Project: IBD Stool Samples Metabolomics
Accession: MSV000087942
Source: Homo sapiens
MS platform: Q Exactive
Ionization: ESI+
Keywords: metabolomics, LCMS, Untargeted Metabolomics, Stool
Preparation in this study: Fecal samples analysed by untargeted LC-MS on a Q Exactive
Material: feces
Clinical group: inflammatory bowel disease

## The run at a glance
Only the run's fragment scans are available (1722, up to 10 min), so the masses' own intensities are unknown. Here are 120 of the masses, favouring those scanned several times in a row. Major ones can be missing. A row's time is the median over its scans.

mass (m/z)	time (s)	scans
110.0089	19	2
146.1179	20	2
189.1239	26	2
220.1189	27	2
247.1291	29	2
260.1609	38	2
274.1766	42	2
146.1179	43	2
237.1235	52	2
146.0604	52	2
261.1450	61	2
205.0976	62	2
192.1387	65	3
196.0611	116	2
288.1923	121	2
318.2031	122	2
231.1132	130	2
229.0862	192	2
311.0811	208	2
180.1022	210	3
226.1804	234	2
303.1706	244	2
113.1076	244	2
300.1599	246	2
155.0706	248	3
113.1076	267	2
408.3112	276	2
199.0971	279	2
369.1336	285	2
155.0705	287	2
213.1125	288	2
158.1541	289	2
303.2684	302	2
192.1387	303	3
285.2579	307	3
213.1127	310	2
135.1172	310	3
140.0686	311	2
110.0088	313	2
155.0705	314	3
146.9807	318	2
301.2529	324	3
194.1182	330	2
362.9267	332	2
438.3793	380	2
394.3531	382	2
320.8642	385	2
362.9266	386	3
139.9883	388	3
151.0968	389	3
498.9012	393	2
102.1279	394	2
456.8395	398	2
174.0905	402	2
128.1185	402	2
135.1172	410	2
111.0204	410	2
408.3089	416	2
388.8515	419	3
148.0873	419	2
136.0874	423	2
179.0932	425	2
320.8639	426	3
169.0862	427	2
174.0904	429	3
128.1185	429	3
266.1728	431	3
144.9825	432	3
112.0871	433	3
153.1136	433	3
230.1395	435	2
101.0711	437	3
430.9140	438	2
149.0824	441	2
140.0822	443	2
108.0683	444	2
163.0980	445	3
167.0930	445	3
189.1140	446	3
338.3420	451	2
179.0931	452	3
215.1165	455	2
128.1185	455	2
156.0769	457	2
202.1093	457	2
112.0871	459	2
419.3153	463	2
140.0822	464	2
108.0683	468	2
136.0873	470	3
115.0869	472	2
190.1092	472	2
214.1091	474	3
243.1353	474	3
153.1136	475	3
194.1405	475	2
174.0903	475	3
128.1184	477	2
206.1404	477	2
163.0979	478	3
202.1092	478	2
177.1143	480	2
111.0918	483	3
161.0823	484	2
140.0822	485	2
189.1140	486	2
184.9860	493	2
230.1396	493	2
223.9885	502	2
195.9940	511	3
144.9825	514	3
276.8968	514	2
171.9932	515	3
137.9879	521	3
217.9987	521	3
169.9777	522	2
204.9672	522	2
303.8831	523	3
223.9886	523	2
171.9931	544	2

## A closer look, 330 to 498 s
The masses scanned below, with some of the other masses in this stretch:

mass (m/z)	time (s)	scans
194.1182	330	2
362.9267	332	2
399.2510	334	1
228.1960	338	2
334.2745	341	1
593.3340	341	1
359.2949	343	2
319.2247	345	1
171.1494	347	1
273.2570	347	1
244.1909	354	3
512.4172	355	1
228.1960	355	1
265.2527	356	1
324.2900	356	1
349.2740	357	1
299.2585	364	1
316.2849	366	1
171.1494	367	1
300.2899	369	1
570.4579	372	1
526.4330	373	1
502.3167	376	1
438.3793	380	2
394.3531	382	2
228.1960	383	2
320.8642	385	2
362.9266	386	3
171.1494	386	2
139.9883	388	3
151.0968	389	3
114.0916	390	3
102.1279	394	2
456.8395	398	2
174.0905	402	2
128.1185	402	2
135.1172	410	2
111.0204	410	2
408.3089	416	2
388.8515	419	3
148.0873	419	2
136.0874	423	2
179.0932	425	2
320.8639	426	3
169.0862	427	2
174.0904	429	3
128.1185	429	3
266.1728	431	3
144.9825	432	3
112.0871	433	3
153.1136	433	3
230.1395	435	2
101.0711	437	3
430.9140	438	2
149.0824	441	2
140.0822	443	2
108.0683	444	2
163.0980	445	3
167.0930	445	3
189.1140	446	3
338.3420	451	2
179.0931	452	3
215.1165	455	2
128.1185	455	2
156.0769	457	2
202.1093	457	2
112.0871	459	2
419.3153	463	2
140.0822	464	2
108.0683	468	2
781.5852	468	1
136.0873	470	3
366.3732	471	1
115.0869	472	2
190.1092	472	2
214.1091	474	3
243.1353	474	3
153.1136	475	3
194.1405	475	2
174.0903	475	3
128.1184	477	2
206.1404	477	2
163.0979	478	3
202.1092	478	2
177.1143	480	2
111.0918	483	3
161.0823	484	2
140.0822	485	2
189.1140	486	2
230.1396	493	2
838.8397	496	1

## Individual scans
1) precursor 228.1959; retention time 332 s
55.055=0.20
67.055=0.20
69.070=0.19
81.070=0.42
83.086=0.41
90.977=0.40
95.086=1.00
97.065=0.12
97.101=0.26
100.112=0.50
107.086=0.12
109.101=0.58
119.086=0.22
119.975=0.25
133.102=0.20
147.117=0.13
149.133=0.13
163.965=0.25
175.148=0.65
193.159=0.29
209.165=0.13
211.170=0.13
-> Ion formula C13H26NO2+; adduct and structure open. (p = 1.00).
Peak formulas, by exact mass:
  211.170: C13H23O2+
  193.159: C13H21O+
  175.148: C13H19+
  149.133: C11H17+
  147.117: C11H15+
  133.102: C10H13+
  119.086: C9H11+
  109.101: C8H13+
  107.086: C8H11+
  100.112: C6H14N+
  97.101: C7H13+
  97.065: C6H9O+
  95.086: C7H11+
  83.086: C6H11+
  81.070: C6H9+
  69.070: C5H9+
  67.055: C5H7+
  55.055: C4H7+

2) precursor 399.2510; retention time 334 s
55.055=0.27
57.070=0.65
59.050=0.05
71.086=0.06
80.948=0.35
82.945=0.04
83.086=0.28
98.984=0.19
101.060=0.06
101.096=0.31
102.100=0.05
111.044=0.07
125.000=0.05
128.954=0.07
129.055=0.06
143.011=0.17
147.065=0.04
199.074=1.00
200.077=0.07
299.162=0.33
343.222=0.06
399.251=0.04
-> Best structure, with high confidence: Tri(butoxyethyl)phosphate, CCCCOCCOP(=O)(OCCOCCCC)OCCOCCCC (C18H39O7P, [M+H]+). (p = 0.93). Likely class: Organic phosphoric acids and derivatives.
Chance of each structure for C18H39O7P [M+H]+:
  Tri(butoxyethyl)phosphate, CCCCOCCOP(=O)(OCCOCCCC)OCCOCCCC 0.93
  other 0.07
Peak formulas, by exact mass:
  399.251: C18H40O7P+ (precursor)
  299.162: C12H28O6P+
  199.074: C6H16O5P+
  147.065: C6H11O4+
  143.011: C2H8O5P+
  129.055: C6H9O3+
  125.000: C2H6O4P+
  111.044: C6H7O2+
  101.096: C6H13O+
  101.060: C5H9O2+
  98.984: H4O4P+
  83.086: C6H11+
  71.086: C5H11+
  59.050: C3H7O+
  57.070: C4H9+
  55.055: C4H7+

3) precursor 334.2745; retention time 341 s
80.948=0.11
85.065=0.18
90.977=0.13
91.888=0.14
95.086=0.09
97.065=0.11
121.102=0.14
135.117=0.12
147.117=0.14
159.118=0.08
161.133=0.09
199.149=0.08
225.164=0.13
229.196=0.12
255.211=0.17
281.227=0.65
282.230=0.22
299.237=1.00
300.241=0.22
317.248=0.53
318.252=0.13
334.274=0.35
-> Ion formula C21H36NO2+; adduct and structure open. (p = 1.00). Likely class: Steroids and steroid derivatives.
Peak formulas, by exact mass:
  334.274: C21H36NO2+ (precursor)
  317.248: C21H33O2+
  299.237: C21H31O+
  281.227: C21H29+
  255.211: C19H27+
  229.196: C17H25+
  161.133: C12H17+
  159.118: C12H15+
  147.117: C11H15+
  135.117: C10H15+
  121.102: C9H13+
  97.065: C6H9O+
  95.086: C7H11+
  85.065: C5H9O+

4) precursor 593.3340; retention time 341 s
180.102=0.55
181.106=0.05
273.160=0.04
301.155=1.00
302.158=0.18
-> Ion formula C33H45N4O6+; adduct and structure open. (p = 1.00). Likely class: Tetrapyrroles and derivatives.
Peak formulas, by exact mass:
  301.155: C17H21N2O3+
  273.160: C16H21N2O2+
  180.102: C10H14NO2+

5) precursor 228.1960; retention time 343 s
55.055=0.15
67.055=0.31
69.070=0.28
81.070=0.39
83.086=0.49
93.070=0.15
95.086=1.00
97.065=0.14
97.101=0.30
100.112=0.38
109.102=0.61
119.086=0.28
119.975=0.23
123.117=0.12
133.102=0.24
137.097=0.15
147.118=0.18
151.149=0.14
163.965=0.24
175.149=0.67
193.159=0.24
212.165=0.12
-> Ion formula C13H26NO2+; adduct and structure open. (p = 1.00). Likely class: Fatty Acyls.
Peak formulas, by exact mass:
  212.165: C12H22NO2+
  193.159: C13H21O+
  175.149: C13H19+
  151.149: C11H19+
  147.118: C11H15+
  133.102: C10H13+
  123.117: C9H15+
  119.086: C9H11+
  109.102: C8H13+
  100.112: C6H14N+
  97.101: C7H13+
  97.065: C6H9O+
  95.086: C7H11+
  93.070: C7H9+
  83.086: C6H11+
  81.070: C6H9+
  69.070: C5H9+
  67.055: C5H7+
  55.055: C4H7+

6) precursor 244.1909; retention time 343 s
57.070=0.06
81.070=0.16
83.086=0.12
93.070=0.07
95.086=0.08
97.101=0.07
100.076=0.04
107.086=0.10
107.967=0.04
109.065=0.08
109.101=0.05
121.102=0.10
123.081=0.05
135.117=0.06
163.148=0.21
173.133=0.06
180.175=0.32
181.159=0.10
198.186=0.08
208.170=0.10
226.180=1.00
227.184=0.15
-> Likely formula C13H25NO3 ([M+H]+, ion C13H26NO3+). (p = 0.96). Likely class: Fatty Acyls.
Chance of each structure for C13H25NO3 [M+H]+:
  13-amino-13-oxotridecanoic acid, NC(=O)CCCCCCCCCCCC(=O)O (in silico) 0.21
  other 0.79
Peak formulas, by exact mass:
  226.180: C13H24NO2+
  208.170: C13H22NO+
  198.186: C12H24NO+
  181.159: C12H21O+
  180.175: C12H22N+
  173.133: C13H17+
  163.148: C12H19+
  135.117: C10H15+
  123.081: C8H11O+
  121.102: C9H13+
  109.101: C8H13+
  109.065: C7H9O+
  107.086: C8H11+
  100.076: C5H10NO+
  97.101: C7H13+
  95.086: C7H11+
  93.070: C7H9+
  83.086: C6H11+
  81.070: C6H9+
  57.070: C4H9+

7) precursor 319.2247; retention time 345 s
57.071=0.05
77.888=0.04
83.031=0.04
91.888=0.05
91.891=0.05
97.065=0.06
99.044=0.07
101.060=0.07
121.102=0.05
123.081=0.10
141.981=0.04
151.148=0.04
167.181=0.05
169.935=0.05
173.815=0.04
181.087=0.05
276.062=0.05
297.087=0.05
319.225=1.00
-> Ion formula C18H32NaO3+; adduct and structure open. Another ion of the same compound would help confirm this. (p = 0.98).
Peak formulas, by exact mass:
  319.225: C18H32NaO3+ (precursor)
  167.181: C12H23+
  151.148: C11H19+
  123.081: C8H11O+
  121.102: C9H13+
  101.060: C5H9O2+
  99.044: C5H7O2+
  97.065: C6H9O+
  57.071: C4H9+

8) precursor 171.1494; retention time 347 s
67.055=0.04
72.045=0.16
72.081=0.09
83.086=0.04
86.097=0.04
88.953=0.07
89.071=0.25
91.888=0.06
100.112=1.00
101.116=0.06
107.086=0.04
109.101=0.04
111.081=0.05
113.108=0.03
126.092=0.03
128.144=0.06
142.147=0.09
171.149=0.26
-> Likely formula C9H18N2O ([M+H]+, ion C9H19N2O+). (p = 0.92).
Chance of each structure for C9H18N2O [M+H]+:
  3-amino-N-cyclohexylpropanamide, NCCC(=O)NC1CCCCC1 0.04
  1-Cyclohexyl-3-ethylurea, CCNC(=O)NC1CCCCC1 0.04
  2-amino-N-cyclohexylpropanamide, CC(N)C(=O)NC1CCCCC1 0.03
  other 0.89
Peak formulas, by exact mass:
  171.149: C9H19N2O+ (precursor)
  128.144: C8H18N+
  111.081: C7H11O+
  109.101: C8H13+
  107.086: C8H11+
  100.112: C6H14N+
  89.071: C3H9N2O+
  86.097: C5H12N+
  83.086: C6H11+
  72.081: C4H10N+
  72.045: C3H6NO+

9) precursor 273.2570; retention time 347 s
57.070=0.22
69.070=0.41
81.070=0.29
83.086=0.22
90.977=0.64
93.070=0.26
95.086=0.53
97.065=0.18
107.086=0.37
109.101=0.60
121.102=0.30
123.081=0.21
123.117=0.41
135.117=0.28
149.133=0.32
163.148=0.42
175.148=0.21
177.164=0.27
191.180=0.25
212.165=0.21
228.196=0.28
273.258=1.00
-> Ion formula C20H33+; adduct and structure open. (p = 1.00).
Peak formulas, by exact mass:
  273.258: C20H33+ (precursor)
  191.180: C14H23+
  177.164: C13H21+
  175.148: C13H19+
  163.148: C12H19+
  149.133: C11H17+
  135.117: C10H15+
  123.117: C9H15+
  121.102: C9H13+
  109.101: C8H13+
  107.086: C8H11+
  95.086: C7H11+
  93.070: C7H9+
  83.086: C6H11+
  81.070: C6H9+
  69.070: C5H9+
  57.070: C4H9+

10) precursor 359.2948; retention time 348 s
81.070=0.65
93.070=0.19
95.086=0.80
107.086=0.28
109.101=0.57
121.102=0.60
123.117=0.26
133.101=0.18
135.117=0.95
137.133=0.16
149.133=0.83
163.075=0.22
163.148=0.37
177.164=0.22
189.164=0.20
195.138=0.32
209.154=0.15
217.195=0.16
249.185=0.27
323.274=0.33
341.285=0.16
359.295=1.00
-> C24H40O3, seen as [M+H-H2O]+. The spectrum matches Lithocholic acid, CC(CCC(=O)O)C1CCC2C3CCC4CC(O)CCC4(C)C3CCC12C (MSI level 2). Class: Steroids and steroid derivatives.
Peak formulas, by exact mass:
  359.295: C24H39O2+ (precursor)
  341.285: C24H37O+
  323.274: C24H35+
  249.185: C16H25O2+
  217.195: C16H25+
  209.154: C13H21O2+
  195.138: C12H19O2+
  189.164: C14H21+
  177.164: C13H21+
  163.148: C12H19+
  149.133: C11H17+
  137.133: C10H17+
  135.117: C10H15+
  133.101: C10H13+
  123.117: C9H15+
  121.102: C9H13+
  109.101: C8H13+
  107.086: C8H11+
  95.086: C7H11+
  93.070: C7H9+
  81.070: C6H9+

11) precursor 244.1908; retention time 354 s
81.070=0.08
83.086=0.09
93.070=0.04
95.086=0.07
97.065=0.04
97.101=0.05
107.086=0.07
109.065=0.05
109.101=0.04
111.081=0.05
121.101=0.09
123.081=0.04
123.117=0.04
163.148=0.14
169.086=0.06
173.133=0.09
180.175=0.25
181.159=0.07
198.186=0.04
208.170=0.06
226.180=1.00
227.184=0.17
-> Likely formula C13H25NO3 ([M+H]+, ion C13H26NO3+). (p = 0.96). Likely class: Fatty Acyls.
Chance of each structure for C13H25NO3 [M+H]+:
  13-amino-13-oxotridecanoic acid, NC(=O)CCCCCCCCCCCC(=O)O (in silico) 0.21
  other 0.79
Peak formulas, by exact mass:
  226.180: C13H24NO2+
  208.170: C13H22NO+
  181.159: C12H21O+
  180.175: C12H22N+
  173.133: C13H17+
  163.148: C12H19+
  121.101: C9H13+
  111.081: C7H11O+
  109.101: C8H13+
  109.065: C7H9O+
  107.086: C8H11+
  97.101: C7H13+
  95.086: C7H11+
  93.070: C7H9+
  83.086: C6H11+
  81.070: C6H9+

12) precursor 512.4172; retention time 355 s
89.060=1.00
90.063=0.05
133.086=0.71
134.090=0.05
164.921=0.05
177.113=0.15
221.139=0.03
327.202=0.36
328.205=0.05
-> Likely formula C26H54O8 ([M+NH4]+, ion C26H58NO8+). (p = 0.95). Likely class: Organooxygen compounds.
Peak formulas, by exact mass:
  327.202: C14H31O8+
  177.113: C8H17O4+
  133.086: C6H13O3+
  89.060: C4H9O2+

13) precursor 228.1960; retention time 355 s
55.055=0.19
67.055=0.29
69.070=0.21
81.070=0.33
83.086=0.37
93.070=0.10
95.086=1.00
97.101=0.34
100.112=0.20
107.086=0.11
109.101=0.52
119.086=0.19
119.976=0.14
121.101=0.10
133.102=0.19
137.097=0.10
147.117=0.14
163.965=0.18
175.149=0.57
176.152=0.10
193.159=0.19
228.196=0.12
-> Ion formula C13H26NO2+; adduct and structure open. (p = 1.00). Likely class: Fatty Acyls.
Peak formulas, by exact mass:
  228.196: C13H26NO2+ (precursor)
  193.159: C13H21O+
  175.149: C13H19+
  147.117: C11H15+
  133.102: C10H13+
  121.101: C9H13+
  119.086: C9H11+
  109.101: C8H13+
  107.086: C8H11+
  100.112: C6H14N+
  97.101: C7H13+
  95.086: C7H11+
  93.070: C7H9+
  83.086: C6H11+
  81.070: C6H9+
  69.070: C5H9+
  67.055: C5H7+
  55.055: C4H7+

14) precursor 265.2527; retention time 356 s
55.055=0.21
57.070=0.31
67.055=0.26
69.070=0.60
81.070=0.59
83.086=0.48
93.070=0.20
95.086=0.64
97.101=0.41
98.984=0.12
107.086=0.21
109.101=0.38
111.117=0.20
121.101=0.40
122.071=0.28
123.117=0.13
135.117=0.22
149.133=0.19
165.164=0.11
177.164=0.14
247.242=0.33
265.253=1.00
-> Ion formula C18H33O+; adduct and structure open. (p = 1.00). Likely class: Fatty Acyls.
Peak formulas, by exact mass:
  265.253: C18H33O+ (precursor)
  247.242: C18H31+
  177.164: C13H21+
  165.164: C12H21+
  149.133: C11H17+
  135.117: C10H15+
  123.117: C9H15+
  121.101: C9H13+
  111.117: C8H15+
  109.101: C8H13+
  107.086: C8H11+
  97.101: C7H13+
  95.086: C7H11+
  93.070: C7H9+
  83.086: C6H11+
  81.070: C6H9+
  69.070: C5H9+
  67.055: C5H7+
  57.070: C4H9+
  55.055: C4H7+

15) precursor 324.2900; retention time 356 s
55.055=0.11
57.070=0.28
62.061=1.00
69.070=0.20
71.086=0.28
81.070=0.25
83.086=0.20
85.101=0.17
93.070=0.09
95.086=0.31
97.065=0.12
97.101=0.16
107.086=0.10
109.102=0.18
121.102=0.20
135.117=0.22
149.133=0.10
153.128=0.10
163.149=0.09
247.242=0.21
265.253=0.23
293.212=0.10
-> NAE 18:2, C20H37NO2, [M+H]+; N-acylethanolamine by its class-specific fragments. Double-bond position and branching are not determined.
Peak formulas, by exact mass:
  265.253: C18H33O+
  247.242: C18H31+
  163.149: C12H19+
  153.128: C10H17O+
  149.133: C11H17+
  135.117: C10H15+
  121.102: C9H13+
  109.102: C8H13+
  107.086: C8H11+
  97.101: C7H13+
  97.065: C6H9O+
  95.086: C7H11+
  93.070: C7H9+
  85.101: C6H13+
  83.086: C6H11+
  81.070: C6H9+
  71.086: C5H11+
  69.070: C5H9+
  62.061: C2H8NO+
  57.070: C4H9+
  55.055: C4H7+

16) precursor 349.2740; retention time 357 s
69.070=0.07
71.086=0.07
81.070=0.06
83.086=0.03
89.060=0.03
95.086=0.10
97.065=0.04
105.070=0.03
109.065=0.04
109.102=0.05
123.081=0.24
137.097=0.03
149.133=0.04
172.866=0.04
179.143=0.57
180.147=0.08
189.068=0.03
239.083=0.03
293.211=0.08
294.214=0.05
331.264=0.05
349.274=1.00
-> Ion formula C22H37O3+; adduct and structure open. (p = 0.99).
Peak formulas, by exact mass:
  349.274: C22H37O3+ (precursor)
  331.264: C22H35O2+
  293.211: C18H29O3+
  179.143: C12H19O+
  149.133: C11H17+
  137.097: C9H13O+
  123.081: C8H11O+
  109.102: C8H13+
  109.065: C7H9O+
  105.070: C8H9+
  97.065: C6H9O+
  95.086: C7H11+
  83.086: C6H11+
  81.070: C6H9+
  71.086: C5H11+
  69.070: C5H9+

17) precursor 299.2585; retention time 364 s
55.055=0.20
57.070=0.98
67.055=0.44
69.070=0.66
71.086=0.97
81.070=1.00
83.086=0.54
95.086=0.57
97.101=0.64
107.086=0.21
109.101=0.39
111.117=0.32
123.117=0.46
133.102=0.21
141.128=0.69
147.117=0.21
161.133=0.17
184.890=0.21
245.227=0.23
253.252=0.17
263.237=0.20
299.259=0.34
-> Ion formula C18H35O3+; adduct and structure open. (p = 1.00). Likely class: Fatty Acyls.
Peak formulas, by exact mass:
  299.259: C18H35O3+ (precursor)
  263.237: C18H31O+
  253.252: C17H33O+
  245.227: C18H29+
  161.133: C12H17+
  147.117: C11H15+
  141.128: C9H17O+
  133.102: C10H13+
  123.117: C9H15+
  111.117: C8H15+
  109.101: C8H13+
  107.086: C8H11+
  97.101: C7H13+
  95.086: C7H11+
  83.086: C6H11+
  81.070: C6H9+
  71.086: C5H11+
  69.070: C5H9+
  67.055: C5H7+
  57.070: C4H9+
  55.055: C4H7+

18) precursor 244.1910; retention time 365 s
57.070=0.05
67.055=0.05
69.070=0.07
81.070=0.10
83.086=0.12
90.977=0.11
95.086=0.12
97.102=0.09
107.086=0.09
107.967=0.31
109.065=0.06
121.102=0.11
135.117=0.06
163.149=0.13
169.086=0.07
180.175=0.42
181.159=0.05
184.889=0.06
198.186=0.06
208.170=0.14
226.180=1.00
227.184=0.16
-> Likely formula C13H25NO3 ([M+H]+, ion C13H26NO3+). (p = 0.94). Likely class: Fatty Acyls.
Chance of each structure for C13H25NO3 [M+H]+:
  13-amino-13-oxotridecanoic acid, NC(=O)CCCCCCCCCCCC(=O)O (in silico) 0.13
  N-Undecanoylglycine, CCCCCCCCCCC(=O)NCC(=O)O 0.05
  other 0.82
Peak formulas, by exact mass:
  226.180: C13H24NO2+
  208.170: C13H22NO+
  198.186: C12H24NO+
  181.159: C12H21O+
  180.175: C12H22N+
  163.149: C12H19+
  135.117: C10H15+
  121.102: C9H13+
  109.065: C7H9O+
  107.086: C8H11+
  97.102: C7H13+
  95.086: C7H11+
  83.086: C6H11+
  81.070: C6H9+
  69.070: C5H9+
  67.055: C5H7+
  57.070: C4H9+

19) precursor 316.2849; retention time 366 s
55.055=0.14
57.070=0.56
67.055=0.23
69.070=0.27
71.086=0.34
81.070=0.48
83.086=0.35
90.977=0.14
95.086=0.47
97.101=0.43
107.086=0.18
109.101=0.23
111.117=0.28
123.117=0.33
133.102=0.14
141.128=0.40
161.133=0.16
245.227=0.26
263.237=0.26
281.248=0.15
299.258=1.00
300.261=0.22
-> Ion formula C18H38NO3+; adduct and structure open. (p = 1.00). Likely class: Fatty Acyls.
Peak formulas, by exact mass:
  299.258: C18H35O3+
  281.248: C18H33O2+
  263.237: C18H31O+
  245.227: C18H29+
  161.133: C12H17+
  141.128: C9H17O+
  133.102: C10H13+
  123.117: C9H15+
  111.117: C8H15+
  109.101: C8H13+
  107.086: C8H11+
  97.101: C7H13+
  95.086: C7H11+
  83.086: C6H11+
  81.070: C6H9+
  71.086: C5H11+
  69.070: C5H9+
  67.055: C5H7+
  57.070: C4H9+
  55.055: C4H7+

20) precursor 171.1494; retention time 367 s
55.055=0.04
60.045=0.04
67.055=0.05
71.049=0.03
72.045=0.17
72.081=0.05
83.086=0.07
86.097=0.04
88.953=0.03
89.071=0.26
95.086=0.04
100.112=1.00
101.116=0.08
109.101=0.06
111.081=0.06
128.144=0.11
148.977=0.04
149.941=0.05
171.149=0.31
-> Likely formula C9H18N2O ([M+H]+, ion C9H19N2O+). (p = 0.93).
Chance of each structure for C9H18N2O [M+H]+:
  3-amino-N-cyclohexylpropanamide, NCCC(=O)NC1CCCCC1 0.04
  1-Cyclohexyl-3-ethylurea, CCNC(=O)NC1CCCCC1 0.04
  2-amino-N-cyclohexylpropanamide, CC(N)C(=O)NC1CCCCC1 0.03
  other 0.89
Peak formulas, by exact mass:
  171.149: C9H19N2O+ (precursor)
  128.144: C8H18N+
  111.081: C7H11O+
  109.101: C8H13+
  100.112: C6H14N+
  89.071: C3H9N2O+
  83.086: C6H11+
  72.081: C4H10N+
  72.045: C3H6NO+
  67.055: C5H7+
  55.055: C4H7+

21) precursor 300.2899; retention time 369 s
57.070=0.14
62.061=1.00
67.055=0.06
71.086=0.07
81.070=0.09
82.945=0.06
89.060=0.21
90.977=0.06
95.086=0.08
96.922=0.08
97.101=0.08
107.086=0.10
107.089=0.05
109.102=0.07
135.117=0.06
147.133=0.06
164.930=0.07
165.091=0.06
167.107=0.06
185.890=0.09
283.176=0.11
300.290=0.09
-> Fragments are those of a N-acylethanolamine. Mass fits NAE 16:0, C18H37NO2, as [M+H]+.
Peak formulas, by exact mass:
  300.290: C18H38NO2+ (precursor)
  135.117: C10H15+
  109.102: C8H13+
  107.086: C8H11+
  97.101: C7H13+
  95.086: C7H11+
  81.070: C6H9+
  71.086: C5H11+
  67.055: C5H7+
  62.061: C2H8NO+
  57.070: C4H9+

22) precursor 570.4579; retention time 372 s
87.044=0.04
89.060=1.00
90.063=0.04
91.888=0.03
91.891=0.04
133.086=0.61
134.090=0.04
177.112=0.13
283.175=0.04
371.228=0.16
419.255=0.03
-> Likely formula C29H60O9 ([M+NH4]+, ion C29H64NO9+). (p = 0.95). Likely class: Organooxygen compounds.
Chance of each structure for C29H60O9 [M+NH4]+:
  CCCCCCCCCCCC(C)OCCOCCOCCOCCOCCOCCOCCOCCO 0.26
  CCCCCCCCCCCCCOCCOCCOCCOCCOCCOCCOCCOCCO 0.14
  CCCCCCCCCCC(CC)OCCOCCOCCOCCOCCOCCOCCOCCO (in silico) 0.04
  CCCCCCC(CCCCCC)OCCOCCOCCOCCOCCOCCOCCOCCO (in silico) 0.03
  other 0.53
Peak formulas, by exact mass:
  371.228: C16H35O9+
  283.175: C12H27O7+
  177.112: C8H17O4+
  133.086: C6H13O3+
  89.060: C4H9O2+
  87.044: C4H7O2+

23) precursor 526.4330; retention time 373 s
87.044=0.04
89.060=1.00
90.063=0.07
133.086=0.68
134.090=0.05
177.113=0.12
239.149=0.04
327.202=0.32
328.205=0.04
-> Likely formula C27H56O8 ([M+NH4]+, ion C27H60NO8+). (p = 0.98). Likely class: Organooxygen compounds.
Chance of each structure for C27H56O8 [M+NH4]+:
  CCCCCCCCCCCCCOCCOCCOCCOCCOCCOCCOCCO 0.19
  CCCCCCCCCCCC(C)OCCOCCOCCOCCOCCOCCOCCO (in silico) 0.10
  other 0.71
Peak formulas, by exact mass:
  327.202: C14H31O8+

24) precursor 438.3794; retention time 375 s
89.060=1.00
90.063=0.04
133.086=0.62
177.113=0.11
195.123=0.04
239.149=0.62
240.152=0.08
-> Likely formula C23H48O6 ([M+NH4]+, ion C23H52NO6+). (p = 0.90). Likely class: Organooxygen compounds.
Chance of each structure for C23H48O6 [M+NH4]+:
  2-[2-[2-[2-(2-tridecoxyethoxy)ethoxy]ethoxy]ethoxy]ethanol, CCCCCCCCCCCCCOCCOCCOCCOCCOCCO 0.13
  CCCCCCCCCCCC(C)OCCOCCOCCOCCOCCO (in silico) 0.08
  CCCCCCCC(CCCCC)OCCOCCOCCOCCOCCO 0.03
  other 0.76
Peak formulas, by exact mass:
  239.149: C10H23O6+

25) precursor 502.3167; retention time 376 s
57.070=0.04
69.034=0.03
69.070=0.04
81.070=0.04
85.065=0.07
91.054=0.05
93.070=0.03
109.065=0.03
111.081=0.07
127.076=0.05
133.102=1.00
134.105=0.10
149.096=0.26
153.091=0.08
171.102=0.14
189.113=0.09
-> [M+NH4]+ of C29H40O6; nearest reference CCCc1ccc(C2OC(C(O)CO)C3OC(c4ccc(CCC)cc4)OC(CCC)C3O2)cc1, or a close isomer. Class: Benzenoids / Benzene and substituted derivatives.
Peak formulas, by exact mass:
  189.113: C9H17O4+
  171.102: C9H15O3+
  153.091: C9H13O2+
  149.096: C10H13O+
  133.102: C10H13+
  109.065: C7H9O+
  91.054: C7H7+
  85.065: C5H9O+

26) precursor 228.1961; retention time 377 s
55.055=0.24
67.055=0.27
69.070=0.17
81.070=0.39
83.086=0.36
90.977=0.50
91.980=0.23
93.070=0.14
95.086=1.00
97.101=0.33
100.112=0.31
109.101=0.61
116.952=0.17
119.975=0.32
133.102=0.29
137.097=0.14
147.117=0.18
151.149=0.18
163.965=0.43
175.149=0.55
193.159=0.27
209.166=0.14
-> Ion formula C13H26NO2+; adduct and structure open. (p = 1.00).
Peak formulas, by exact mass:
  193.159: C13H21O+
  175.149: C13H19+
  151.149: C11H19+
  147.117: C11H15+
  133.102: C10H13+
  109.101: C8H13+
  100.112: C6H14N+
  97.101: C7H13+
  95.086: C7H11+
  93.070: C7H9+
  83.086: C6H11+
  81.070: C6H9+
  69.070: C5H9+
  67.055: C5H7+
  55.055: C4H7+

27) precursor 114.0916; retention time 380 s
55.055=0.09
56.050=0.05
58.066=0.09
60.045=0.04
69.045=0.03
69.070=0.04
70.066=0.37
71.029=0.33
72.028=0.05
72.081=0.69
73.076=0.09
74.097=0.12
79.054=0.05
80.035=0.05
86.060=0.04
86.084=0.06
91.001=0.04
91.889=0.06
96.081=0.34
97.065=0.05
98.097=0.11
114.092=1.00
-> Ion formula C6H12NO+; adduct and structure open. (p = 1.00).
Peak formulas, by exact mass:
  114.092: C6H12NO+ (precursor)
  97.065: C6H9O+
  96.081: C6H10N+
  86.060: C4H8NO+
  79.054: C6H7+
  72.081: C4H10N+
  70.066: C4H8N+
  69.070: C5H9+
  60.045: C2H6NO+
  58.066: C3H8N+
  56.050: C3H6N+
  55.055: C4H7+

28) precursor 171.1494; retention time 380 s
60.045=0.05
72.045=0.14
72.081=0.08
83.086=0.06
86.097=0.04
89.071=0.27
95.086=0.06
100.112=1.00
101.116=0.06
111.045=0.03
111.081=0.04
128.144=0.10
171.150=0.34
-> Likely formula C9H18N2O ([M+H]+, ion C9H19N2O+). (p = 0.93).
Chance of each structure for C9H18N2O [M+H]+:
  3-amino-N-cyclohexylpropanamide, NCCC(=O)NC1CCCCC1 0.04
  1-Cyclohexyl-3-ethylurea, CCNC(=O)NC1CCCCC1 0.04
  2-amino-N-cyclohexylpropanamide, CC(N)C(=O)NC1CCCCC1 0.03
  other 0.89
Peak formulas, by exact mass:
  171.150: C9H19N2O+ (precursor)
  128.144: C8H18N+
  111.081: C7H11O+
  100.112: C6H14N+
  95.086: C7H11+
  89.071: C3H9N2O+
  83.086: C6H11+
  72.081: C4H10N+
  72.045: C3H6NO+
  60.045: C2H6NO+

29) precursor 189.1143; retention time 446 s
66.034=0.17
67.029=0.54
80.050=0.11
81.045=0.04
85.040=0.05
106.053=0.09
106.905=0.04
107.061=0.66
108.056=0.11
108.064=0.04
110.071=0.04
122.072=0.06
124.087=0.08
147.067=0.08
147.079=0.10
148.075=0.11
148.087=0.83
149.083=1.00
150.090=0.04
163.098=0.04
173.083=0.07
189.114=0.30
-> Tentative composition C10H13N4+. (p = 0.69).
Peak formulas, by exact mass:
  189.114: C10H13N4+ (precursor)
  173.083: C9H9N4+
  163.098: C8H11N4+
  149.083: C7H9N4+
  148.087: C8H10N3+
  148.075: C7H8N4+•
  147.067: C7H7N4+
  124.087: C6H10N3+
  122.072: C6H8N3+
  108.056: C5H6N3+
  107.061: C6H7N2+
  81.045: C4H5N2+
  80.050: C5H6N+
  67.029: C3H3N2+
  66.034: C4H4N+

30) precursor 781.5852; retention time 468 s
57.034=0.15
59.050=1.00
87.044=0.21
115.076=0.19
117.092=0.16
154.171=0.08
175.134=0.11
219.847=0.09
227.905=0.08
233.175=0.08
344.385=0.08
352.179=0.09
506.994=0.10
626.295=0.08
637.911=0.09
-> Small ions: 117.092 C6H13O2+, 115.076 C6H11O2+, 87.044 C4H7O2+, 59.050 C3H7O+, 57.034 C3H5O+. Formula: undetermined. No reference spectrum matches.

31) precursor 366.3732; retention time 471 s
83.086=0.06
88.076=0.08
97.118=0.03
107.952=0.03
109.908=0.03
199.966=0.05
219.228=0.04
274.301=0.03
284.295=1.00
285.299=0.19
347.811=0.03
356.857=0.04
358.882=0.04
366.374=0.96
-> Likely formula C24H47NO ([M+H]+, ion C24H48NO+). (p = 0.91).
Chance of each structure for C24H47NO [M+H]+:
  N-cyclohexyloctadecanamide, CCCCCCCCCCCCCCCCCC(=O)NC1CCCCC1 0.47
  other 0.53
Peak formulas, by exact mass:
  366.374: C24H48NO+ (precursor)
  284.295: C18H38NO+
  88.076: C4H10NO+
  83.086: C6H11+

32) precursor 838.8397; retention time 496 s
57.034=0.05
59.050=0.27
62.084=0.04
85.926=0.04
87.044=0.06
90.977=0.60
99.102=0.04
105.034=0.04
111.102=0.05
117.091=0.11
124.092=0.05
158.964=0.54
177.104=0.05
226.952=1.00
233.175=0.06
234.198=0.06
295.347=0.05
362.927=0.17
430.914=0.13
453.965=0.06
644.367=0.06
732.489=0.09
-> Small ions: 117.091 C6H13O2+, 87.044 C4H7O2+, 59.050 C3H7O+, 57.034 C3H5O+. Formula: undetermined. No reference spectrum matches.

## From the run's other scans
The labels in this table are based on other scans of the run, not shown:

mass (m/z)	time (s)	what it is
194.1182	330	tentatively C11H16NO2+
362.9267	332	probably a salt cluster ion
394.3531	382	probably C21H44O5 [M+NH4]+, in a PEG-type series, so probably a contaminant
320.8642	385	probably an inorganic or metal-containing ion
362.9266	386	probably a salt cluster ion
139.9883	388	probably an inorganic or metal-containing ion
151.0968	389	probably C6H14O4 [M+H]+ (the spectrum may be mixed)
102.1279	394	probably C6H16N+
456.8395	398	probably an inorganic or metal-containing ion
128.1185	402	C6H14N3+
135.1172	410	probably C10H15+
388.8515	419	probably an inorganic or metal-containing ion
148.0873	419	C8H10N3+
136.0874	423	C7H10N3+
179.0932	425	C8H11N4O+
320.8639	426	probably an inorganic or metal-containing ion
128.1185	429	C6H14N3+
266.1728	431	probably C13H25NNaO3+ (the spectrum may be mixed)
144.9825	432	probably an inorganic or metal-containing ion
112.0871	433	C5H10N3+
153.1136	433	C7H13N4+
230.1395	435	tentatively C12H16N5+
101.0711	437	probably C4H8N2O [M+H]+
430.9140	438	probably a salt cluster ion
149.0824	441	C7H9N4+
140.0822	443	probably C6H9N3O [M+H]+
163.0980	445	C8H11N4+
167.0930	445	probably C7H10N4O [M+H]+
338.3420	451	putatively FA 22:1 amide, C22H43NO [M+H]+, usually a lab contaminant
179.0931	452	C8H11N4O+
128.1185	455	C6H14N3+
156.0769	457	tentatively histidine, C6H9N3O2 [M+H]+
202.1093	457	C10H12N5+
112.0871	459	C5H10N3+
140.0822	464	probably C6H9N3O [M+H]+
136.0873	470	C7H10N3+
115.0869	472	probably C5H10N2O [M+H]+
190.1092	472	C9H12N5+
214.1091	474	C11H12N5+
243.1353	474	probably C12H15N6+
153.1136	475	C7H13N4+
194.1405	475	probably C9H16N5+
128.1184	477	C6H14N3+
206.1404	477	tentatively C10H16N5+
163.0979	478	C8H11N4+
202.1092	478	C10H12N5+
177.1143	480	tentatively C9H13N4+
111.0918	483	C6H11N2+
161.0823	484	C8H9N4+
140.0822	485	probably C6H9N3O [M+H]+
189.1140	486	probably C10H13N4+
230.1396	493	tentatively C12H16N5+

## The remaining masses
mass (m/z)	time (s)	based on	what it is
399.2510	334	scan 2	Tri(butoxyethyl)phosphate, C18H39O7P [M+H]+, usually a lab contaminant
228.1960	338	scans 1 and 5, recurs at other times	C13H26NO2+ (perhaps background, or a peak's tail)
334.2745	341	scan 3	C21H36NO2+
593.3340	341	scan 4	C33H45N4O6+
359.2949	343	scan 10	putatively Lithocholic acid, C24H40O3 [M+H-H2O]+
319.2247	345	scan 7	probably C18H32NaO3+
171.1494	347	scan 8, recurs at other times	probably C9H18N2O [M+H]+ (perhaps background, or a peak's tail)
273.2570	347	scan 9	C20H33+
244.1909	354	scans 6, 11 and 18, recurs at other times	probably C13H25NO3 [M+H]+ (perhaps background, or a peak's tail)
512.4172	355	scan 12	probably C26H54O8 [M+NH4]+, in a PEG-type series, so probably a contaminant
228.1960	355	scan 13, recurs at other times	C13H26NO2+ (perhaps background, or a peak's tail)
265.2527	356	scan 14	C18H33O+
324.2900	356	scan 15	NAE 18:2, C20H37NO2 [M+H]+
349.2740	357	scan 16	C22H37O3+
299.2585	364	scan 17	C18H35O3+
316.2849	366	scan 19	C18H38NO3+
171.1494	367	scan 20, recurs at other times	probably C9H18N2O [M+H]+ (perhaps background, or a peak's tail)
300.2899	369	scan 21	NAE 16:0, C18H37NO2 [M+H]+
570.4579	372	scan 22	probably C29H60O9 [M+NH4]+, in a PEG-type series, so probably a contaminant
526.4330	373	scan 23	probably C27H56O8 [M+NH4]+, in a PEG-type series, so probably a contaminant
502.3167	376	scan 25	tentatively CCCc1ccc(C2OC(C(O)CO)C3OC(c4ccc(CCC)cc4)OC(CCC)C3O2)cc1 or an isomer, C29H40O6 [M+NH4]+
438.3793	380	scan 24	probably C23H48O6 [M+NH4]+, in a PEG-type series, so probably a contaminant
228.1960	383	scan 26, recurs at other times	C13H26NO2+ (perhaps background, or a peak's tail)
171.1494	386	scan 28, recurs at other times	probably C9H18N2O [M+H]+ (perhaps background, or a peak's tail)
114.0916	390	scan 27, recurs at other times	C6H12NO+ (perhaps background, or a peak's tail)
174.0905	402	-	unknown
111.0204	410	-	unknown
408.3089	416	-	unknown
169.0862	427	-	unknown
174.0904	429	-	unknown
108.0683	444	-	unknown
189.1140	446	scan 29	tentatively C10H13N4+
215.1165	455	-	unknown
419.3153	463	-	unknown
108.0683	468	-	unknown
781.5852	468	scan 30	unknown
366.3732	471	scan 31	probably C24H47NO [M+H]+
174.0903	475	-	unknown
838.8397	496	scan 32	unknown